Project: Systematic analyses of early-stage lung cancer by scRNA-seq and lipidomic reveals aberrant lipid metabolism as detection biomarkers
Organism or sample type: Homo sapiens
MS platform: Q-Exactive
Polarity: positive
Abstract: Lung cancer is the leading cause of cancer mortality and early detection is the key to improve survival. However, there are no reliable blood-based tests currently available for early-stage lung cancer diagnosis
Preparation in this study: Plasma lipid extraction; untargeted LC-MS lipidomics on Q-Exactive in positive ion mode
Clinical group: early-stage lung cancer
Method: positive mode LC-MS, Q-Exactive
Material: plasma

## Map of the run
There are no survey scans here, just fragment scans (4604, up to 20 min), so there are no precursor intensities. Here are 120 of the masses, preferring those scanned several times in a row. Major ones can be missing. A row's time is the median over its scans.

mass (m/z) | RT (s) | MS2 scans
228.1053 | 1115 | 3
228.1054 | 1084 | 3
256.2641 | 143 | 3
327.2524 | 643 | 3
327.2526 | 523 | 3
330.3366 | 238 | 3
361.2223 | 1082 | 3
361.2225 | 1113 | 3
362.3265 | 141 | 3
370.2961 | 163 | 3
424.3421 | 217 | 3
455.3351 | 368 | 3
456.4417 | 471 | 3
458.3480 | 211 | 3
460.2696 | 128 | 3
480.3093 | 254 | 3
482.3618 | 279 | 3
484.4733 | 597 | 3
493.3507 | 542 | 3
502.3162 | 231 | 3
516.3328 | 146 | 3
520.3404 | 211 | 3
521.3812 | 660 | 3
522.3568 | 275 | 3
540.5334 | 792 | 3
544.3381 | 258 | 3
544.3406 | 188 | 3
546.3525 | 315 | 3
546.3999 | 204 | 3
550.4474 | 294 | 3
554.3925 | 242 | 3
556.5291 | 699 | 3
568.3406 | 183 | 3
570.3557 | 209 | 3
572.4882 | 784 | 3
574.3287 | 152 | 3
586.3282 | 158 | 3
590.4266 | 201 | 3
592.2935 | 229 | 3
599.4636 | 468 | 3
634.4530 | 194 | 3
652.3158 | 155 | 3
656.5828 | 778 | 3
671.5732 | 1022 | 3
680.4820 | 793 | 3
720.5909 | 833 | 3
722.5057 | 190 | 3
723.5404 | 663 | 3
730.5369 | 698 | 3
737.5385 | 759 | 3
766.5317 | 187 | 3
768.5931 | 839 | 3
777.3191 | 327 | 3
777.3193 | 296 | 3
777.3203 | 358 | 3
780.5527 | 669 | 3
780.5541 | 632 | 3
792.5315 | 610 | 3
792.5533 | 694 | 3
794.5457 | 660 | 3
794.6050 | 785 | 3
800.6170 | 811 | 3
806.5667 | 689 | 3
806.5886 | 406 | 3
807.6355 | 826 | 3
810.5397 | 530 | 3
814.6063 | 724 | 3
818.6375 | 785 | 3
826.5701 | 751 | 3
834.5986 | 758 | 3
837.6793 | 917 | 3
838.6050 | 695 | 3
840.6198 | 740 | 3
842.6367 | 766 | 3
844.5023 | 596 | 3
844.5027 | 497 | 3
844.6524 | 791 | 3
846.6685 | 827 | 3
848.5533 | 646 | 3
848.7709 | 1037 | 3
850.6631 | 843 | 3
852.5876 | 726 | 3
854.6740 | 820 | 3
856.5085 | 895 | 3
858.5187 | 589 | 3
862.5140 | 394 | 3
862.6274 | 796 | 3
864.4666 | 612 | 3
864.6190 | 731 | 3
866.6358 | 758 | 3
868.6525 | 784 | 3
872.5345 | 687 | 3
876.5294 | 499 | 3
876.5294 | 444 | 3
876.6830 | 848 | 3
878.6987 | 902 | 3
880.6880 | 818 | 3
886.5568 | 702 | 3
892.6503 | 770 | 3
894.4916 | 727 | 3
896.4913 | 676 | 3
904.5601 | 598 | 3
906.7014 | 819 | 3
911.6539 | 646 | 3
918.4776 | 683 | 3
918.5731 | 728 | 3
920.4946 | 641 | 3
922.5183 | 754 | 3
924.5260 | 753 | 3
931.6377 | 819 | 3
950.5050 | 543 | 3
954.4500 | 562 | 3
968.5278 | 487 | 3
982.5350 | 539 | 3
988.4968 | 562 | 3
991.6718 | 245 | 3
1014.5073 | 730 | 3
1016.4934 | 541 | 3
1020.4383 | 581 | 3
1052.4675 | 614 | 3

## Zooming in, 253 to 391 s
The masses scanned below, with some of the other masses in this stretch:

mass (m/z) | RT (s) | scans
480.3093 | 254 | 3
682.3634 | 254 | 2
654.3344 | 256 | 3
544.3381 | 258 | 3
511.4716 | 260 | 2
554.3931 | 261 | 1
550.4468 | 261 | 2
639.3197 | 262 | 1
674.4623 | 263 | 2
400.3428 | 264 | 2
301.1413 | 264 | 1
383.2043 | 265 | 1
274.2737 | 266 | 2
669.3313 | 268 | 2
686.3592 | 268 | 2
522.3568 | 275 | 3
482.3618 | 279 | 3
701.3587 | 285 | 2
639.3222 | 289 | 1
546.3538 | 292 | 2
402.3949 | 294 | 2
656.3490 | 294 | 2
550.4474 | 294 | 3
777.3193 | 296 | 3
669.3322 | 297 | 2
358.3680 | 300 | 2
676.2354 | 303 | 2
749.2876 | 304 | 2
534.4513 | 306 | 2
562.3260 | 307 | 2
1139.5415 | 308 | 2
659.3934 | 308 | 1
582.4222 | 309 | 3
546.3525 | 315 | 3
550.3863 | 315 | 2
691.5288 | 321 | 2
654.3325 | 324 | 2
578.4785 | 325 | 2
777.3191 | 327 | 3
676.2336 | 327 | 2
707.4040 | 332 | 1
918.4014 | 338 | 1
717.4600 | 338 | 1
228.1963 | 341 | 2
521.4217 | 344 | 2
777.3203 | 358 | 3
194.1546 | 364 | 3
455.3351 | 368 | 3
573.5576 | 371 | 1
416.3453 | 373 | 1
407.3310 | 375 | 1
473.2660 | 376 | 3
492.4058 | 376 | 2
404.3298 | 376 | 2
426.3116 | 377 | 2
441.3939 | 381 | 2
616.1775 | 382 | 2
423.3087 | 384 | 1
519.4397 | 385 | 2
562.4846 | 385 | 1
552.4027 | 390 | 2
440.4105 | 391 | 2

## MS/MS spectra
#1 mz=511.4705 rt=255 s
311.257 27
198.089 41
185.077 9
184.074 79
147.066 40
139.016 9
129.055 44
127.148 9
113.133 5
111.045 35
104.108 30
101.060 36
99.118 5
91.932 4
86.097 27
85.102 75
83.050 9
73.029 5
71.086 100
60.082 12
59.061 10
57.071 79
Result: Fragments with one fitting formula: 127.148 C9H19+, 113.133 C8H17+, 104.108 C5H14NO+, 86.097 C5H12N+, 85.102 C6H13+, 73.029 C3H5O2+, 71.086 C5H11+, 60.082 C3H10N+, 59.061 C2H7N2+, 57.071 C4H9+. No confident formula. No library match.

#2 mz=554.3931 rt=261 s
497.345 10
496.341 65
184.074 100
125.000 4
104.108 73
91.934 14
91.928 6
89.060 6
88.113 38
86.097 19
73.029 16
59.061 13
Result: Tentative composition C26H57N3O7P+. (p = 0.72).
Peaks:
  59.061: C2H7N2+
  73.029: C3H5O2+
  86.097: C5H12N+
  88.113: C5H14N+
  104.108: C5H14NO+
  125.000: C2H6O4P+
  496.341: C24H51NO7P+

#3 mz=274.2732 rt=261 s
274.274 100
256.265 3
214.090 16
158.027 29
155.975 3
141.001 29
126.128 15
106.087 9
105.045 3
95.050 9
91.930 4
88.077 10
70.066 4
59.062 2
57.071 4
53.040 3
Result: Composition C16H36NO2+; not identified further.

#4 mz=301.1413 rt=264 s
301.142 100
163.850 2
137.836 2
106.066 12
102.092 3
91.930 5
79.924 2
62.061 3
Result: Fragments with one fitting formula: 106.066 C7H8N+, 62.061 C2H8NO+. No confident formula. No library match.

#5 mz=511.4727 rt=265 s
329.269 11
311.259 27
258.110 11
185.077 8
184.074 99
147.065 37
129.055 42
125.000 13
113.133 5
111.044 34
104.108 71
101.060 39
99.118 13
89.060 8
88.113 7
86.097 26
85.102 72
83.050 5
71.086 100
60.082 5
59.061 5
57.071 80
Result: Fragments with one fitting formula: 113.133 C8H17+, 104.108 C5H14NO+, 99.118 C7H15+, 89.060 C4H9O2+, 88.113 C5H14N+, 86.097 C5H12N+, 85.102 C6H13+, 71.086 C5H11+, 57.071 C4H9+. No confident formula. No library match.

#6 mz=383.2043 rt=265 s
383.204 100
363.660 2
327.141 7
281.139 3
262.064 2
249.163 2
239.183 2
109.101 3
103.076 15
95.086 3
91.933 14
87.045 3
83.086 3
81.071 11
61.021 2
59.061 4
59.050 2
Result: [M+Na]+ of C18H32O7; best candidate, uncertain: Tributyl citrate, CCCCOC(=O)CC(O)(CC(=O)OCCCC)C(=O)OCCCC. This ion alone may not settle the call. (p = 0.68).
Peaks:
  59.050: C3H7O+
  81.071: C6H9+
  83.086: C6H11+
  87.045: C4H7O2+
  95.086: C7H11+
  103.076: C5H11O2+
  109.101: C8H13+
  327.141: C14H24NaO7+
  383.204: C18H32NaO7+ (precursor)

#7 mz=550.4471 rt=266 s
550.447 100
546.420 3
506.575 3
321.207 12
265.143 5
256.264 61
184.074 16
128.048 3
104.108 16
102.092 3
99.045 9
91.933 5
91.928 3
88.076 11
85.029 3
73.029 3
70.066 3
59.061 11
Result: Fragments with one fitting formula: 104.108 C5H14NO+, 88.076 C4H10NO+, 59.061 C2H7N2+. Candidate ion formulas, none certain: C33H60NO5+ 0.42. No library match.

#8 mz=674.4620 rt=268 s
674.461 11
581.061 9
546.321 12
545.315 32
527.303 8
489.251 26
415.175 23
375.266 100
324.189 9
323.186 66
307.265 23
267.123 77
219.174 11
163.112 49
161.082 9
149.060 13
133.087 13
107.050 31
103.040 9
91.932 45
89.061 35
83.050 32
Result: Tentative composition C39H64NO8+. (p = 0.86).
Peaks:
  83.050: C5H7O+
  103.040: C4H7O3+
  107.050: C7H7O+
  149.060: C9H9O2+
  161.082: C7H13O4+
  163.112: C11H15O+
  219.174: C15H23O+
  267.123: C14H19O5+
  307.265: C20H35O2+
  323.186: C18H27O5+
  489.251: C27H37O8+
  545.315: C31H45O8+
  674.461: C39H64NO8+ (precursor)

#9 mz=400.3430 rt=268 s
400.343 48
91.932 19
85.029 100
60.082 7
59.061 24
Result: Composition C23H46NO4+; not identified further. (p = 0.98). Class: Fatty Acyls. This scan alone may not settle the call.
Peaks:
  60.082: C3H10N+
  85.029: C4H5O2+
  400.343: C23H46NO4+ (precursor)

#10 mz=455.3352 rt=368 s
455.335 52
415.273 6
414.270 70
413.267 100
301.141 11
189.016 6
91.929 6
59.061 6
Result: Composition C24H48NaO6+; not identified further. This ion alone may not settle the call. Much of the strong signal is not assigned to this ion.

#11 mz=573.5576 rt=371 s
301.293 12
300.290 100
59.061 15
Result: Candidate ion formulas, none certain: C34H73N2O4+ 0.55. Under C34H73N2O4+: assigned ions: 300.290 C18H38NO2+, 59.061 C2H7N2+. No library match.

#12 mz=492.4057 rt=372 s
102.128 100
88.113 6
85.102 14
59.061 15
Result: Tentative composition C30H54NO4+. (p = 0.65).
Peaks:
  85.102: C6H13+
  88.113: C5H14N+
  102.128: C6H16N+

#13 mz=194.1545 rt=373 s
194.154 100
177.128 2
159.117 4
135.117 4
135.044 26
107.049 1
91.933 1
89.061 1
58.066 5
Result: Likely formula C12H19NO ([M+H]+, ion C12H20NO+).

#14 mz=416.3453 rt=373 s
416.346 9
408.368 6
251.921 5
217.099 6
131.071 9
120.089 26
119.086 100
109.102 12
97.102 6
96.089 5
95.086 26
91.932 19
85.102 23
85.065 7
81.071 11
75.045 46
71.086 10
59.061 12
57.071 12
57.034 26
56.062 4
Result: Tentative composition C24H47O5+.

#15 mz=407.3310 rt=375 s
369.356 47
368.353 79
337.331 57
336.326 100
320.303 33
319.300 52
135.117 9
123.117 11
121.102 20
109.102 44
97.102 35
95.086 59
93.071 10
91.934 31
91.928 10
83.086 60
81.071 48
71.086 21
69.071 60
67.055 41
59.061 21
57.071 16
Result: Fragments with one fitting formula: 135.117 C10H15+, 123.117 C9H15+, 121.102 C9H13+, 109.102 C8H13+, 97.102 C7H13+, 95.086 C7H11+, 93.071 C7H9+, 83.086 C6H11+, 81.071 C6H9+, 71.086 C5H11+, 69.071 C5H9+, 67.055 C5H7+, 59.061 C2H7N2+, 57.071 C4H9+. No confident formula. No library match.

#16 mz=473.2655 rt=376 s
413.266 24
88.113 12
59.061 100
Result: Fragments with one fitting formula: 88.113 C5H14N+, 59.061 C2H7N2+. Candidate ion formulas, none certain: C26H37N2O6+ 0.19; C23H41N2O6S+ 0.09. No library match.

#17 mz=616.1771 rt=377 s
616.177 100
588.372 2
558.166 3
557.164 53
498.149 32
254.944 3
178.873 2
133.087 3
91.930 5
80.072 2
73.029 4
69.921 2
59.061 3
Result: Fragments with one fitting formula: 73.029 C3H5O2+, 59.061 C2H7N2+. No confident formula. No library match.

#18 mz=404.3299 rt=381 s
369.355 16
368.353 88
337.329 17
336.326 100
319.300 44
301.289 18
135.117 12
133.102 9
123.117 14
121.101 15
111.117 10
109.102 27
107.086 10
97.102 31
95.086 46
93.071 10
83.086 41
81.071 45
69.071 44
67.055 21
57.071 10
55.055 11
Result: Tentative composition C23H47ClNO2+. (p = 0.52).
Peaks:
  55.055: C4H7+
  57.071: C4H9+
  67.055: C5H7+
  69.071: C5H9+
  81.071: C6H9+
  83.086: C6H11+
  93.071: C7H9+
  95.086: C7H11+
  97.102: C7H13+
  107.086: C8H11+
  109.102: C8H13+
  111.117: C8H15+
  121.101: C9H13+
  123.117: C9H15+
  133.102: C10H13+
  135.117: C10H15+
  336.326: C22H42NO+
  368.353: C23H46NO2+

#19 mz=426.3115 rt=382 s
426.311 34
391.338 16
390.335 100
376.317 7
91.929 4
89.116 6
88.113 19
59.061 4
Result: Mass differences fit HCl to 390.335. Fragments with one fitting formula: 88.113 C5H14N+. No confident formula. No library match.

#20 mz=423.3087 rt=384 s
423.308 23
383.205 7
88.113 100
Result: Tentative composition C23H44NaO5+. This ion alone may not settle the call. Much of the strong signal is not assigned to this ion.

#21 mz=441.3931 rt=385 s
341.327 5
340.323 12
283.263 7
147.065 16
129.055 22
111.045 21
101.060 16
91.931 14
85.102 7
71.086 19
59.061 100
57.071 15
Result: Likely formula C27H52O4 ([M+H]+, ion C27H53O4+).

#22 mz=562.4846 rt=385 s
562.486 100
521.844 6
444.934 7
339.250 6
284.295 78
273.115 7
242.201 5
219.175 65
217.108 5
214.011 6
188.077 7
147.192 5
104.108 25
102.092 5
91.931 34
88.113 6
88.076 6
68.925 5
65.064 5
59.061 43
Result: Fragments with one fitting formula: 104.108 C5H14NO+, 88.113 C5H14N+, 88.076 C4H10NO+, 59.061 C2H7N2+. No confident formula. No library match.

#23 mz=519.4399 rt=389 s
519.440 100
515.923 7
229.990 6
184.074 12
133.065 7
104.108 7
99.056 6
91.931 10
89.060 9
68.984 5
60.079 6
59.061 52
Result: Composition C31H60NaO4+; not identified further. This ion alone may not settle the call.

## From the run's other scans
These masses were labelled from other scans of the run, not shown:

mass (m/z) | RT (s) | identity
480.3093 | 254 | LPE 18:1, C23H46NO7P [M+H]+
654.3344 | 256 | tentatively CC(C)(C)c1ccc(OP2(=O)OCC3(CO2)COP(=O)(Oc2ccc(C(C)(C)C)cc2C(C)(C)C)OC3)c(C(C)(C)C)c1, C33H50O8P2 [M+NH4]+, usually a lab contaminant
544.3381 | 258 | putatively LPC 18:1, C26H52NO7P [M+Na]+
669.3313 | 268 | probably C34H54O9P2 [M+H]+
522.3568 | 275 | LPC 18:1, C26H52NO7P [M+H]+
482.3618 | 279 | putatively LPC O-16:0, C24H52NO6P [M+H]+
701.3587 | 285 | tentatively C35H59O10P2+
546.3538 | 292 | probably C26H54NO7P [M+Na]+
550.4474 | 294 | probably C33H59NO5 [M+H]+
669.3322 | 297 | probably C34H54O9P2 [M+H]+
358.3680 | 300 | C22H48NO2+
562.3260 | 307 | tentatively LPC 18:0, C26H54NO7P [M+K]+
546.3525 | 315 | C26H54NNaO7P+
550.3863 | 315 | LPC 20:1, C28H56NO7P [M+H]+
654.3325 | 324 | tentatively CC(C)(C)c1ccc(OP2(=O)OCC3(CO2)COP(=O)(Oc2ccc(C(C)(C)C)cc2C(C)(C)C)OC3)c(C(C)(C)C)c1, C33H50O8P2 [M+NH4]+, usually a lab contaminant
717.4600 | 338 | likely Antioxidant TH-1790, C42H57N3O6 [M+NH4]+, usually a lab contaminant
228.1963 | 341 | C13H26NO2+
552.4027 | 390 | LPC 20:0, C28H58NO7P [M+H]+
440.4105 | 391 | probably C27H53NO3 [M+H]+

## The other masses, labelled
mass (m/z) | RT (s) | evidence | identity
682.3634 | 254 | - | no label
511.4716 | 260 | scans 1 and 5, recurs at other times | no label (perhaps background, or a peak's tail)
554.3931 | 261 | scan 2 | tentatively C26H57N3O7P+
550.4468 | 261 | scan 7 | no label
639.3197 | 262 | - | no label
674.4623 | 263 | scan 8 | tentatively C39H64NO8+
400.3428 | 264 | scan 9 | probably C23H46NO4+
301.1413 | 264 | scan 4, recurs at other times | no label (perhaps background, or a peak's tail)
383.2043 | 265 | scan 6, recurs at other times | tentatively Tributyl citrate, C18H32O7 [M+Na]+, usually a lab contaminant (perhaps background, or a peak's tail)
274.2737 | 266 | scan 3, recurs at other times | probably C16H36NO2+ (perhaps background, or a peak's tail)
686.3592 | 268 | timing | probably [M+NH4]+ of the molecule that gives 669.3313 (C34H54O9P2)
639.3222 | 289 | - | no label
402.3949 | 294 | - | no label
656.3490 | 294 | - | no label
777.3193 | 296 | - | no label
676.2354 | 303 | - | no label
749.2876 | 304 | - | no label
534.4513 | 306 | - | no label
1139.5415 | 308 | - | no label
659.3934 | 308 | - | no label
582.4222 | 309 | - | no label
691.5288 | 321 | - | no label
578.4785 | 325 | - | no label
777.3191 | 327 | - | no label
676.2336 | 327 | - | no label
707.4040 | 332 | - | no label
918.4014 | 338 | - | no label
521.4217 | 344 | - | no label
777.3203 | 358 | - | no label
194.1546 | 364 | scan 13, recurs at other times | probably C12H19NO [M+H]+ (perhaps background, or a peak's tail)
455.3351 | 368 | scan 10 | probably C24H48NaO6+ (the spectrum may be mixed)
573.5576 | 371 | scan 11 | no label
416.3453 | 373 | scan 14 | perhaps an isotope peak of C24H47O5+
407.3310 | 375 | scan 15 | no label
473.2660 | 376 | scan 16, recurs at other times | no label (perhaps background, or a peak's tail)
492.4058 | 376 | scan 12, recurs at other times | tentatively C30H54NO4+ (perhaps background, or a peak's tail)
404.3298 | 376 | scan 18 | tentatively C23H47ClNO2+
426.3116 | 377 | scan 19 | no label
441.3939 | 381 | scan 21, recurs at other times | probably C27H52O4 [M+H]+ (perhaps background, or a peak's tail)
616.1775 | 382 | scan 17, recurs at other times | no label (perhaps background, or a peak's tail)
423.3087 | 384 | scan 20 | tentatively C23H44NaO5+ (the spectrum may be mixed)
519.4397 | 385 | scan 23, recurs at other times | probably C31H60NaO4+ (perhaps background, or a peak's tail)
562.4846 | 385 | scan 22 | no label

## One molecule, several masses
- At 268 s, 2 masses probably come from one molecule, C34H54O9P2: 669.3313 [M+H]+ and 686.3592 [M+NH4]+.